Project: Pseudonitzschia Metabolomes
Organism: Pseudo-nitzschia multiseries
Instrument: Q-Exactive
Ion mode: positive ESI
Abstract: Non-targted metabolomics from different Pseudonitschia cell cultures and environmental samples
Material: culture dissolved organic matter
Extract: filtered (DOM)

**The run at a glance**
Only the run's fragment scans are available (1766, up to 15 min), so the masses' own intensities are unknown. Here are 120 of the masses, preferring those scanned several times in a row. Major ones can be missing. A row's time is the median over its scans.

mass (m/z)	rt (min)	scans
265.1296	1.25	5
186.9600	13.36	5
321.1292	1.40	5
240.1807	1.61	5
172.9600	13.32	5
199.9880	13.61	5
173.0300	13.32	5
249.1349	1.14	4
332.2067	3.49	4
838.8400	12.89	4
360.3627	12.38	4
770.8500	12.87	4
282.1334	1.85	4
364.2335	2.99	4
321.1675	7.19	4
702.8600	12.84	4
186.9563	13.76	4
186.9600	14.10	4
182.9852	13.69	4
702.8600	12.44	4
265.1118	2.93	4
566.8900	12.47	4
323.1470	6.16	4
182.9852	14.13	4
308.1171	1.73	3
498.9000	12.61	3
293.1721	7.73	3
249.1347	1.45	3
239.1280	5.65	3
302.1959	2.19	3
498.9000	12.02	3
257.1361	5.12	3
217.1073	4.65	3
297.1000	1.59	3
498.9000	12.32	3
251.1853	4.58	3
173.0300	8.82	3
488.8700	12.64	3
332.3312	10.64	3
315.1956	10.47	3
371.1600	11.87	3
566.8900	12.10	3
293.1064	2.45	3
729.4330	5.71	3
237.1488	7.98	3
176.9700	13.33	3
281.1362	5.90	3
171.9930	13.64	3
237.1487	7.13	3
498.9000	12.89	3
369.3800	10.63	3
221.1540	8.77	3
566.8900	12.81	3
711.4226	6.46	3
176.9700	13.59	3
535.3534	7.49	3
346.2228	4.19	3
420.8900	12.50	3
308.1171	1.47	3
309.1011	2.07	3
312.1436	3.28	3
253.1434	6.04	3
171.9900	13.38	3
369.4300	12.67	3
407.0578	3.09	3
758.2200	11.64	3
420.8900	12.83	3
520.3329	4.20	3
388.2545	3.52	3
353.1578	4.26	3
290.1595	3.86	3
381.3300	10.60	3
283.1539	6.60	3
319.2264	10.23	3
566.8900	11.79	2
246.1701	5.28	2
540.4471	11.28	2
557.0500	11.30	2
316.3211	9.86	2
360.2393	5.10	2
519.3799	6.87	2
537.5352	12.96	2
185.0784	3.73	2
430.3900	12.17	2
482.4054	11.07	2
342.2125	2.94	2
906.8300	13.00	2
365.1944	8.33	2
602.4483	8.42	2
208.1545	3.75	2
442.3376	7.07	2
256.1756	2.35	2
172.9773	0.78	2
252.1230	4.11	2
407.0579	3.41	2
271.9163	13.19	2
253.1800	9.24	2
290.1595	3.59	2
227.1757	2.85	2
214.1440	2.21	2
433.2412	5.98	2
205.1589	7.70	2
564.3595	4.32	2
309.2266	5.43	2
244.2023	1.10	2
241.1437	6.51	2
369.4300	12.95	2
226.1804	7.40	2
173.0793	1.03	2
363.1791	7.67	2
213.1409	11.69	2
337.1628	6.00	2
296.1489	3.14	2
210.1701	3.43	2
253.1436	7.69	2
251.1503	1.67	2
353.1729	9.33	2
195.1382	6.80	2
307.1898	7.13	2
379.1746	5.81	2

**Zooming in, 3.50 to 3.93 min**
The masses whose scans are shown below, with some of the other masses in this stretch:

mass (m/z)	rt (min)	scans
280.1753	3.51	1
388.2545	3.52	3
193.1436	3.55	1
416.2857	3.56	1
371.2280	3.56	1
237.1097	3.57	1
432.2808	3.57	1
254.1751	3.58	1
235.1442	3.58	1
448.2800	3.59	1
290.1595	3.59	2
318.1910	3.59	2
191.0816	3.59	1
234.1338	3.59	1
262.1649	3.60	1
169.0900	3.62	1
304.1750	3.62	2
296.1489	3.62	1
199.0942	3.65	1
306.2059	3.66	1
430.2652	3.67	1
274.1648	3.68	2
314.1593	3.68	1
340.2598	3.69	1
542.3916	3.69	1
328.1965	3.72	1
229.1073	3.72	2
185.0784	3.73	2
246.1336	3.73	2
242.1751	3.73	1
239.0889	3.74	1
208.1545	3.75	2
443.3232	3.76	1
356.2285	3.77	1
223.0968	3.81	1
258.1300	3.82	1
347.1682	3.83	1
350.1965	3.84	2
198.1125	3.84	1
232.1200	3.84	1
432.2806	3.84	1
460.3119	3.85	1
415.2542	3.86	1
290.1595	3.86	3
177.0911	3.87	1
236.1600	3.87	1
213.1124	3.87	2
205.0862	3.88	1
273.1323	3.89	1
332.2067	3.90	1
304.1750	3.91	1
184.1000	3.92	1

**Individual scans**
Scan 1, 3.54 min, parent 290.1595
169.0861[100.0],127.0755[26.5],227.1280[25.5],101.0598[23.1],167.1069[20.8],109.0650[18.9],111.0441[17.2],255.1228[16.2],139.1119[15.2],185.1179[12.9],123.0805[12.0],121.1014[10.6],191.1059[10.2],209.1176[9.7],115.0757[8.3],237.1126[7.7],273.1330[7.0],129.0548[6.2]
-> Likely formula C13H20O6 ([M+NH4]+, ion C13H24NO6+). Confidence 0.89.
Assigned peaks: 101.0598: C5H9O2+; 109.0650: C7H9O+; 111.0441: C6H7O2+; 115.0757: C6H11O2+; 121.1014: C9H13+; 123.0805: C8H11O+; 127.0755: C7H11O2+; 129.0548: C6H9O3+; 139.1119: C9H15O+; 167.1069: C10H15O2+; 169.0861: C9H13O3+; 185.1179: C10H17O3+; 209.1176: C12H17O3+; 227.1280: C12H19O4+ (CH5NO2 lost); 237.1126: C13H17O4+ (2 H2O + NH3 lost); 255.1228: C13H19O5+ (H2O + NH3 lost); 273.1330: C13H21O6+ (NH3 lost)

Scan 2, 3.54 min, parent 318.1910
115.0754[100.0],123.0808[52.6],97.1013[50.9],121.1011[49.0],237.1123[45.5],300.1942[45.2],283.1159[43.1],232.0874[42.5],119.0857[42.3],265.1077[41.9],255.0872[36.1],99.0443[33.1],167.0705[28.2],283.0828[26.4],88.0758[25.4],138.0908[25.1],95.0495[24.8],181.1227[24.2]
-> Ion formula probably C15H28NO6+. This scan alone may not settle the call. Confidence 0.80.
Assigned peaks: 88.0758: C4H10NO+; 95.0495: C6H7O+; 97.1013: C7H13+; 99.0443: C5H7O2+; 115.0754: C6H11O2+; 119.0857: C9H11+; 121.1011: C9H13+; 123.0808: C8H11O+; 138.0908: C8H12NO+; 167.0705: C9H11O3+; 181.1227: C11H17O2+; 237.1123: C13H17O4+

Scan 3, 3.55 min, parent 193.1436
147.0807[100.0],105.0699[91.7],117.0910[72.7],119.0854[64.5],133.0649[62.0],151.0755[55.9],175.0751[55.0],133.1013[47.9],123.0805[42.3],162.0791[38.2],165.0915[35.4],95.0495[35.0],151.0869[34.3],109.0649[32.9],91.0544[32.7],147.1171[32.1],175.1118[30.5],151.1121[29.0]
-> Likely formula C9H20O4 ([M+H]+, ion C9H21O4+).

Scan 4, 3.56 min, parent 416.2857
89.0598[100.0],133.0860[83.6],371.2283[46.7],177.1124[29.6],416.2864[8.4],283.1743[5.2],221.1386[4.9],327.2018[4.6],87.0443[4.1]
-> Likely formula C18H38O9 ([M+NH4]+, ion C18H42NO9+). Confidence 0.84.
Structure candidates for C18H38O9 [M+NH4]+, most likely first: 3,6,9,12,15,18,21,24-octaoxahexacosan-1-ol, CCOCCOCCOCCOCCOCCOCCOCCOCCO: 41%; other: 59%
Assigned peaks: 87.0443: C4H7O2+; 89.0598: C4H9O2+; 133.0860: C6H13O3+; 177.1124: C8H17O4+; 221.1386: C10H21O5+; 327.2018: C14H31O8+ (C4H11NO lost); 371.2283: C16H35O9+ (C2H7N lost); 416.2864: C18H42NO9+ (precursor)

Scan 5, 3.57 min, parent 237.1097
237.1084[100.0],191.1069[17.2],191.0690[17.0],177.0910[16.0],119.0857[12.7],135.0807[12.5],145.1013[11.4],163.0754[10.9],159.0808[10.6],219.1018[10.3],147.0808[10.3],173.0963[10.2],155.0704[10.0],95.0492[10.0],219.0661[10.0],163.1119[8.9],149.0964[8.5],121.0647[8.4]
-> Precursor loses C2H6O to 191.0690. By mass alone: 155.0704 C8H11O3+, 95.0492 C6H7O+.

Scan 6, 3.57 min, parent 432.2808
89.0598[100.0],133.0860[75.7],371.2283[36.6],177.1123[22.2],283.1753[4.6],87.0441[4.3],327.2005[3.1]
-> Likely Nonaethylene glycol, OCCOCCOCCOCCOCCOCCOCCOCCOCCO (C18H38O10, [M+NH4]+). Confidence 0.87.
Structure candidates for C18H38O10 [M+NH4]+, most likely first: Nonaethylene glycol, OCCOCCOCCOCCOCCOCCOCCOCCOCCO: 87%; other: 13%
Assigned peaks: 87.0441: C4H7O2+; 89.0598: C4H9O2+; 133.0860: C6H13O3+; 177.1123: C8H17O4+; 283.1753: C12H27O7+; 371.2283: C16H35O9+ (C2H7NO lost)

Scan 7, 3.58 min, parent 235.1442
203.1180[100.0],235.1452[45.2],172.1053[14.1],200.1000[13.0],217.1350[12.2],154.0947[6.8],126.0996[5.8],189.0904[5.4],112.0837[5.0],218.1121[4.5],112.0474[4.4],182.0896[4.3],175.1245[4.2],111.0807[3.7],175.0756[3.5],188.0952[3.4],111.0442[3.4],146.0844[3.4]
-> Ion formula probably C13H19N2O2+. Confidence 0.78.
Assigned peaks: 189.0904: C12H13O2+ (CH6N2 lost); 203.1180: C12H15N2O+ (CH4O lost); 235.1452: C13H19N2O2+ (precursor)

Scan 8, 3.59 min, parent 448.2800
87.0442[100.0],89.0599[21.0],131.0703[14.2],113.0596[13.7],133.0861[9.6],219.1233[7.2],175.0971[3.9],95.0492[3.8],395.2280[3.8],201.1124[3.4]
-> By mass alone: 133.0861 C6H13O3+, 131.0703 C6H11O3+, 113.0596 C6H9O2+, 89.0599 C4H9O2+, 87.0442 C4H7O2+. Tentative formulas, best first: C20H44NNaO6P+ 0.45; C24H38N3O5+ 0.11.

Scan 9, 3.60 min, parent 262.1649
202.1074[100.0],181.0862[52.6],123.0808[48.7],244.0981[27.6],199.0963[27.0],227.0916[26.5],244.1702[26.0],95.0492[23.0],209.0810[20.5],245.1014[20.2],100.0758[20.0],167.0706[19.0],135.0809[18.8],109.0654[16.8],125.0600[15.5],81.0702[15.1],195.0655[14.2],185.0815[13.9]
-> Ion formula probably C12H24NO5+. This scan alone may not settle the call. Confidence 0.75.
Assigned peaks: 81.0702: C6H9+; 95.0492: C6H7O+; 109.0654: C7H9O+; 123.0808: C8H11O+; 125.0600: C7H9O2+; 135.0809: C9H11O+; 167.0706: C9H11O3+; 181.0862: C10H13O3+; 185.0815: C9H13O4+; 199.0963: C10H15O4+; 202.1074: C9H16NO4+ (C3H8O lost)

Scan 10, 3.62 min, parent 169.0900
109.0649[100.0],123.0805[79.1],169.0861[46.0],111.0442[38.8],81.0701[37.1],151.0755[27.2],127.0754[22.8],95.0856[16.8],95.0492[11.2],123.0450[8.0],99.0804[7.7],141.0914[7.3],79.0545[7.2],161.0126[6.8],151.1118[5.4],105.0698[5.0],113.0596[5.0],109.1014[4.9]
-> No annotation.

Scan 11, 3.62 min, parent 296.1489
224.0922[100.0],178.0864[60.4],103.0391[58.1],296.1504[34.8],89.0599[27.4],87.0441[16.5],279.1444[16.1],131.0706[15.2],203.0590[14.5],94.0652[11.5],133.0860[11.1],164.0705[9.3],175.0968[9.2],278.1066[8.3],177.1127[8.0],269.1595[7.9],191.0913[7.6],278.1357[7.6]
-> Ion formula C15H22NO5+; adduct and structure open. This scan alone may not settle the call. Confidence 0.93.
Assigned peaks: 87.0441: C4H7O2+; 89.0599: C4H9O2+; 94.0652: C6H8N+; 103.0391: C4H7O3+; 131.0706: C6H11O3+; 133.0860: C6H13O3+; 164.0705: C9H10NO2+; 175.0968: C8H15O4+; 177.1127: C8H17O4+; 178.0864: C10H12NO2+; 191.0913: C8H15O5+; 224.0922: C11H14NO4+ (C4H8O lost); 296.1504: C15H22NO5+ (precursor)

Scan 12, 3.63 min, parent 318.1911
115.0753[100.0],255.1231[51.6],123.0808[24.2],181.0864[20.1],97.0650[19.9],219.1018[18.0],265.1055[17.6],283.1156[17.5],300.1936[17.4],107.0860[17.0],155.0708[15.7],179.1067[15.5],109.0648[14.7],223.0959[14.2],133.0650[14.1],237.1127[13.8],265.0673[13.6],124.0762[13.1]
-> Ion formula probably C15H28NO6+. This scan alone may not settle the call. Confidence 0.79.
Assigned peaks: 97.0650: C6H9O+; 107.0860: C8H11+; 109.0648: C7H9O+; 115.0753: C6H11O2+; 123.0808: C8H11O+; 124.0762: C7H10NO+; 133.0650: C9H9O+; 155.0708: C8H11O3+; 219.1018: C13H15O3+; 223.0959: C12H15O4+; 237.1127: C13H17O4+; 255.1231: C13H19O5+

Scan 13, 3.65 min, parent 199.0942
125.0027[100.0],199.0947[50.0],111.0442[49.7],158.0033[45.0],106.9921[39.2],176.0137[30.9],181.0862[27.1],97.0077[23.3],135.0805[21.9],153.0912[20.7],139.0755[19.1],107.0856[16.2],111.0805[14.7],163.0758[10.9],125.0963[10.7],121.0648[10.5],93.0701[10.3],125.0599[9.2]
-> By mass alone: 125.0599 C7H9O2+.

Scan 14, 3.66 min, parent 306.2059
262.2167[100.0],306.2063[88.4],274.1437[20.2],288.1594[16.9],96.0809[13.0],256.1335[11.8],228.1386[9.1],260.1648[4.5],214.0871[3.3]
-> Ion formula probably C18H28NO3+. Confidence 0.80.
Assigned peaks: 96.0809: C6H10N+; 228.1386: C15H18NO+; 260.1648: C16H22NO2+ (C2H6O lost); 262.2167: C17H28NO+ (CO2 lost); 306.2063: C18H28NO3+ (precursor)

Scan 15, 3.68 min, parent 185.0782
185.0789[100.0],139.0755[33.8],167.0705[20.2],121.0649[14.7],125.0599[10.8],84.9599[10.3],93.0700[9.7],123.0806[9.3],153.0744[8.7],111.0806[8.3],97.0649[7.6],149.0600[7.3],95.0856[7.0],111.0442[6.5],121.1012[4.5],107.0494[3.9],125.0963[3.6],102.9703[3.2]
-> By mass alone: 111.0442 C6H7O2+.

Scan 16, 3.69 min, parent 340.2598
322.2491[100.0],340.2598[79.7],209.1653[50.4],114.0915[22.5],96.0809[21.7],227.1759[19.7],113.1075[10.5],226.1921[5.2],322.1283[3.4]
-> Likely O=C1CCCCCNC(=O)CCCCCNC(=O)CCCCCN1 (C18H33N3O3, [M+H]+). Confidence 0.74.
Structure candidates for C18H33N3O3 [M+H]+, most likely first: O=C1CCCCCNC(=O)CCCCCNC(=O)CCCCCN1: 74%; other: 26%
Assigned peaks: 96.0809: C6H10N+; 113.1075: C6H13N2+; 114.0915: C6H12NO+; 209.1653: C12H21N2O+; 226.1921: C12H24N3O+; 227.1759: C12H23N2O2+; 322.2491: C18H32N3O2+ (H2O lost); 340.2598: C18H34N3O3+ (precursor)

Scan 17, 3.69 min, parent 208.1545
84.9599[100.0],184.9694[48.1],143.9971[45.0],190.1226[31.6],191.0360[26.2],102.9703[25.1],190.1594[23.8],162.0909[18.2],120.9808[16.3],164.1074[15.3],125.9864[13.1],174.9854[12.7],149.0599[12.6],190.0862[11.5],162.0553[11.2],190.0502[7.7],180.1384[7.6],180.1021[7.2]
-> Ion formula probably C9H22NO4+. The call may need more than this one scan. Some main peaks are unassigned, so the spectrum may be mixed.

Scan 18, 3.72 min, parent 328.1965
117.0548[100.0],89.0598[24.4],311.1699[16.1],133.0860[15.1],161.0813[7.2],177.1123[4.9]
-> Likely COC(=O)COCCOCCOCCOCCOCCO (C13H26O8, [M+NH4]+). Confidence 0.73. Likely class: Carboxylic acids and derivatives.
Structure candidates for C13H26O8 [M+NH4]+, most likely first: COC(=O)COCCOCCOCCOCCOCCO: 73%; other: 27%
Assigned peaks: 89.0598: C4H9O2+; 117.0548: C5H9O3+; 133.0860: C6H13O3+; 161.0813: C7H13O4+; 177.1123: C8H17O4+; 311.1699: C13H27O8+ (NH3 lost)

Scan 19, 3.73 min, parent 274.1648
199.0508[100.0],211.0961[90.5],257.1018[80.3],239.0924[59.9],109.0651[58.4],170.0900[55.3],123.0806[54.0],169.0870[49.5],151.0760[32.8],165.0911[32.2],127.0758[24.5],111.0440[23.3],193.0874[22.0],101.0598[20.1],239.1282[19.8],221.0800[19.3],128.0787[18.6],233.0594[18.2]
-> Likely formula C13H20O5 ([M+NH4]+, ion C13H24NO5+). This scan alone may not settle the call. Confidence 0.80.
Assigned peaks: 101.0598: C5H9O2+; 109.0651: C7H9O+; 111.0440: C6H7O2+; 123.0806: C8H11O+; 127.0758: C7H11O2+; 165.0911: C10H13O2+; 169.0870: C9H13O3+; 211.0961: C11H15O4+; 239.1282: C13H19O4+ (H2O + NH3 lost)

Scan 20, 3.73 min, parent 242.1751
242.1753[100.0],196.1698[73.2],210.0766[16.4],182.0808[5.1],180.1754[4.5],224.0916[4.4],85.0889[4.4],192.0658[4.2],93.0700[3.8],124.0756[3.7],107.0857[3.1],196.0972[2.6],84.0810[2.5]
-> Likely formula C13H23NO3 ([M+H]+, ion C13H24NO3+). Confidence 0.86.
Assigned peaks: 93.0700: C7H9+; 107.0857: C8H11+; 124.0756: C7H10NO+; 180.1754: C12H22N+ (CH2O3 lost); 196.1698: C12H22NO+ (CH2O2 lost); 242.1753: C13H24NO3+ (precursor)

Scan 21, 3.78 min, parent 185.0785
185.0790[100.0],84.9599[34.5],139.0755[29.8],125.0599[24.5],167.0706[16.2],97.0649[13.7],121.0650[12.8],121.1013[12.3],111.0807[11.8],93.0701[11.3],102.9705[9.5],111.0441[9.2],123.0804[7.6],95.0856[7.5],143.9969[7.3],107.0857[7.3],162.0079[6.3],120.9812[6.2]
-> Ion formula C7H14NaO4+; adduct and structure open. This ion alone may not settle the call.

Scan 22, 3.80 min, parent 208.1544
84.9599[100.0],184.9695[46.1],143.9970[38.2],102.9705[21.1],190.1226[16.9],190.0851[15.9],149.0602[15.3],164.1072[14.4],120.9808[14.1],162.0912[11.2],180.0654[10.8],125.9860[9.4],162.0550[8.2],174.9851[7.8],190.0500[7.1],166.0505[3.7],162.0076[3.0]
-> Ion formula probably C9H22NO4+. The call may need more than this one scan. Some main peaks are unassigned, so the spectrum may be mixed.

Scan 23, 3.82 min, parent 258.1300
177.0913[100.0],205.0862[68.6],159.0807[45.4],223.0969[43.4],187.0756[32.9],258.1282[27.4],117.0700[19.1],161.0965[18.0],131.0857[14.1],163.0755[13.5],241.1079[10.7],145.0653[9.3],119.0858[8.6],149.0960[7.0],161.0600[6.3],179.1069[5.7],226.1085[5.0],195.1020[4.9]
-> By mass alone: 131.0857 C10H11+, 119.0858 C9H11+, 117.0700 C9H9+.

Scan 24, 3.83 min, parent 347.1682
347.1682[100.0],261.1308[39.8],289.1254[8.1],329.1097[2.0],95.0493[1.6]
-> Likely formula C14H28O8 ([M+Na]+, ion C14H28NaO8+). This ion alone may not settle the call. Confidence 0.77.
Assigned peaks: 261.1308: C10H22NaO6+ (C4H6O2 lost); 289.1254: C11H22NaO7+ (C3H6O lost); 347.1682: C14H28NaO8+ (precursor)

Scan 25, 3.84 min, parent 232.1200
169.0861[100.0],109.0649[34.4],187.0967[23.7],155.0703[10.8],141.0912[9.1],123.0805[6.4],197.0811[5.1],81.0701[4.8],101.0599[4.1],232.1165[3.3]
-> By mass alone: 141.0912 C8H13O2+, 123.0805 C8H11O+, 109.0649 C7H9O+.

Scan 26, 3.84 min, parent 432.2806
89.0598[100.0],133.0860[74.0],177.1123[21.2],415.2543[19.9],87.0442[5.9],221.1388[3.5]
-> Likely Nonaethylene glycol, OCCOCCOCCOCCOCCOCCOCCOCCOCCO (C18H38O10, [M+NH4]+). Confidence 0.88.
Structure candidates for C18H38O10 [M+NH4]+, most likely first: Nonaethylene glycol, OCCOCCOCCOCCOCCOCCOCCOCCOCCO: 88%; other: 12%
Assigned peaks: 87.0442: C4H7O2+; 89.0598: C4H9O2+; 133.0860: C6H13O3+; 177.1123: C8H17O4+; 415.2543: C18H39O10+ (NH3 lost)

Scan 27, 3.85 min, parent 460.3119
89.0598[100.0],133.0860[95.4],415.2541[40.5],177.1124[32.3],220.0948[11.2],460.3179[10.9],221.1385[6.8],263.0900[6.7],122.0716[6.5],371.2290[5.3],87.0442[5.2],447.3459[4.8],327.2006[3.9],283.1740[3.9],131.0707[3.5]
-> Tentatively PEG-10EO, CCOCCOCCOCCOCCOCCOCCOCCOCCOCCO (C20H42O10, [M+NH4]+). Confidence 0.54. Likely class: Organooxygen compounds.
Structure candidates for C20H42O10 [M+NH4]+, most likely first: PEG-10EO, CCOCCOCCOCCOCCOCCOCCOCCOCCOCCO: 54%; other: 46%
Assigned peaks: 87.0442: C4H7O2+; 89.0598: C4H9O2+; 133.0860: C6H13O3+; 177.1124: C8H17O4+; 221.1385: C10H21O5+; 371.2290: C16H35O9+ (C4H11NO lost); 415.2541: C18H39O10+ (C2H7N lost)

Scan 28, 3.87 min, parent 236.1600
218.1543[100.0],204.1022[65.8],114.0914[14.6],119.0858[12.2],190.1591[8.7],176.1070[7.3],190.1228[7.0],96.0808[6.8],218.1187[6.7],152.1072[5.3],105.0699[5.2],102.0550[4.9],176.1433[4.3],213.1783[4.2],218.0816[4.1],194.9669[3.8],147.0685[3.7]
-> By mass alone: 114.0914 C6H12NO+.

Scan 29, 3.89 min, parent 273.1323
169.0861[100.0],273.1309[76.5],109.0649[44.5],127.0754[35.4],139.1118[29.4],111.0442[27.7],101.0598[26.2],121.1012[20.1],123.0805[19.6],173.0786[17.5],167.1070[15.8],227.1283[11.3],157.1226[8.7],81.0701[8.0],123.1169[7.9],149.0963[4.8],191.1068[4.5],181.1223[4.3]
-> Precursor loses C6H10O4 to 127.0754. By mass alone: 167.1070 C10H15O2+, 157.1226 C9H17O2+, 139.1118 C9H15O+, 127.0754 C7H11O2+, 123.1169 C9H15+, 123.0805 C8H11O+, 121.1012 C9H13+, 111.0442 C6H7O2+, 109.0649 C7H9O+, 101.0598 C5H9O2+, 81.0701 C6H9+.

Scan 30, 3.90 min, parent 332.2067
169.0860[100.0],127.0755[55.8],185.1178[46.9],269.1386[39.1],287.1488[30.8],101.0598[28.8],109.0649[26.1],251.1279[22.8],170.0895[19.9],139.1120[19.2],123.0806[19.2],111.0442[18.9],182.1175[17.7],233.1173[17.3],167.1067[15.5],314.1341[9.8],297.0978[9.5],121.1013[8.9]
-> Precursor loses C2H7N to 287.1488. Tentative formulas, best first: C16H30NO6+ 0.81. Under C16H30NO6+: assigned ions: 287.1488 C14H23O6+, 269.1386 C14H21O5+, 251.1279 C14H19O4+, 233.1173 C14H17O3+, 185.1178 C10H17O3+, 182.1175 C10H16NO2+, 169.0860 C9H13O3+, 167.1067 C10H15O2+, 139.1120 C9H15O+, 127.0755 C7H11O2+, 123.0806 C8H11O+, 121.1013 C9H13+, 111.0442 C6H7O2+, 109.0649 C7H9O+, 101.0598 C5H9O2+.

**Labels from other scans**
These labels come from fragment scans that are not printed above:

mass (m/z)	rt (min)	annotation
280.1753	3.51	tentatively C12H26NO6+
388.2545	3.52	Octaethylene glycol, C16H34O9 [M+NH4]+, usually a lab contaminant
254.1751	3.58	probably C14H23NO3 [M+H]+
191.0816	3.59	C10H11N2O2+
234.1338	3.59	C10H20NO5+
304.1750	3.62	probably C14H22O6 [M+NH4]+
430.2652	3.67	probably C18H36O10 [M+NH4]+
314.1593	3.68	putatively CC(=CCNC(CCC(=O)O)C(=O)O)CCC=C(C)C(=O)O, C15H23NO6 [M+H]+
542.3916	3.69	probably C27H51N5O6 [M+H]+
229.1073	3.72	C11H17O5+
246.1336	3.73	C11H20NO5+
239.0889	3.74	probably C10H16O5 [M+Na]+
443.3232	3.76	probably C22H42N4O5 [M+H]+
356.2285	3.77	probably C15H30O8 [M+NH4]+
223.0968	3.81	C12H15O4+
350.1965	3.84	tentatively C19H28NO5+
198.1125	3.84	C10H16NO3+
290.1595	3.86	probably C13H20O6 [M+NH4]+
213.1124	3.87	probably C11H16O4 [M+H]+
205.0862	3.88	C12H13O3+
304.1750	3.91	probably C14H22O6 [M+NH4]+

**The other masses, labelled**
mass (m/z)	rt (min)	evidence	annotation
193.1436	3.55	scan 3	probably C9H20O4 [M+H]+
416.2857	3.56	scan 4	probably C18H38O9 [M+NH4]+, in a PEG-type series, so probably a contaminant
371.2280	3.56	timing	probably [M+H]+ of the molecule that gives 388.2545 (Octaethylene glycol), usually a lab contaminant
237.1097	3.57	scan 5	unlabelled
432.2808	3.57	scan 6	likely Nonaethylene glycol, C18H38O10 [M+NH4]+, usually a lab contaminant
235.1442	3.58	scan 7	tentatively C13H19N2O2+
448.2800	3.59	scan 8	unlabelled
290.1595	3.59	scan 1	probably C13H20O6 [M+NH4]+
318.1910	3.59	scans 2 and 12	tentatively C15H28NO6+
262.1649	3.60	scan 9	tentatively C12H24NO5+
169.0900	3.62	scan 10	unlabelled
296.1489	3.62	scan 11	probably C15H22NO5+
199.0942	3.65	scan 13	unlabelled
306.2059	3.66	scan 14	tentatively C18H28NO3+
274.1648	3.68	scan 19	probably C13H20O5 [M+NH4]+
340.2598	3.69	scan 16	likely O=C1CCCCCNC(=O)CCCCCNC(=O)CCCCCN1, C18H33N3O3 [M+H]+, usually a lab contaminant
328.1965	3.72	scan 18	likely COC(=O)COCCOCCOCCOCCOCCO, C13H26O8 [M+NH4]+, usually a lab contaminant
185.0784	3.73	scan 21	probably C7H14NaO4+
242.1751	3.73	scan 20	probably C13H23NO3 [M+H]+
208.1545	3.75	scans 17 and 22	tentatively C9H22NO4+ (the spectrum may be mixed)
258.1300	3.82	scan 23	unlabelled
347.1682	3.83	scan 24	probably C14H28O8 [M+Na]+
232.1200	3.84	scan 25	unlabelled
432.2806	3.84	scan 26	likely Nonaethylene glycol, C18H38O10 [M+NH4]+, usually a lab contaminant
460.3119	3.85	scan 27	tentatively PEG-10EO, C20H42O10 [M+NH4]+, usually a lab contaminant
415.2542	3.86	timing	probably [M+H]+ of the molecule that gives 432.2806 (likely Nonaethylene glycol), usually a lab contaminant
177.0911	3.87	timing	probably [M+H-2H2O]+ of the molecule that gives 213.1124 (C11H16O4)
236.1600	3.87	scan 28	unlabelled
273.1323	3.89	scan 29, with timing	probably [M+H]+ of the molecule that gives 290.1595 (C13H20O6)
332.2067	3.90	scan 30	unlabelled
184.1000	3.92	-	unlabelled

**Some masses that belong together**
- At 3.52 min, 2 masses probably come from one molecule, Octaethylene glycol (C16H34O9), usually a lab contaminant: 388.2545 [M+NH4]+ and 371.2280 [M+H]+.
- At 3.84 min, 2 masses probably come from one molecule, likely Nonaethylene glycol (C18H38O10), usually a lab contaminant: 432.2806 [M+NH4]+ and 415.2542 [M+H]+.
- At 3.86 min, 2 masses probably come from one molecule, C13H20O6: 290.1595 [M+NH4]+ and 273.1323 [M+H]+.
- At 3.87 min, 2 masses probably come from one molecule, C11H16O4: 213.1124 [M+H]+ and 177.0911 [M+H-2H2O]+.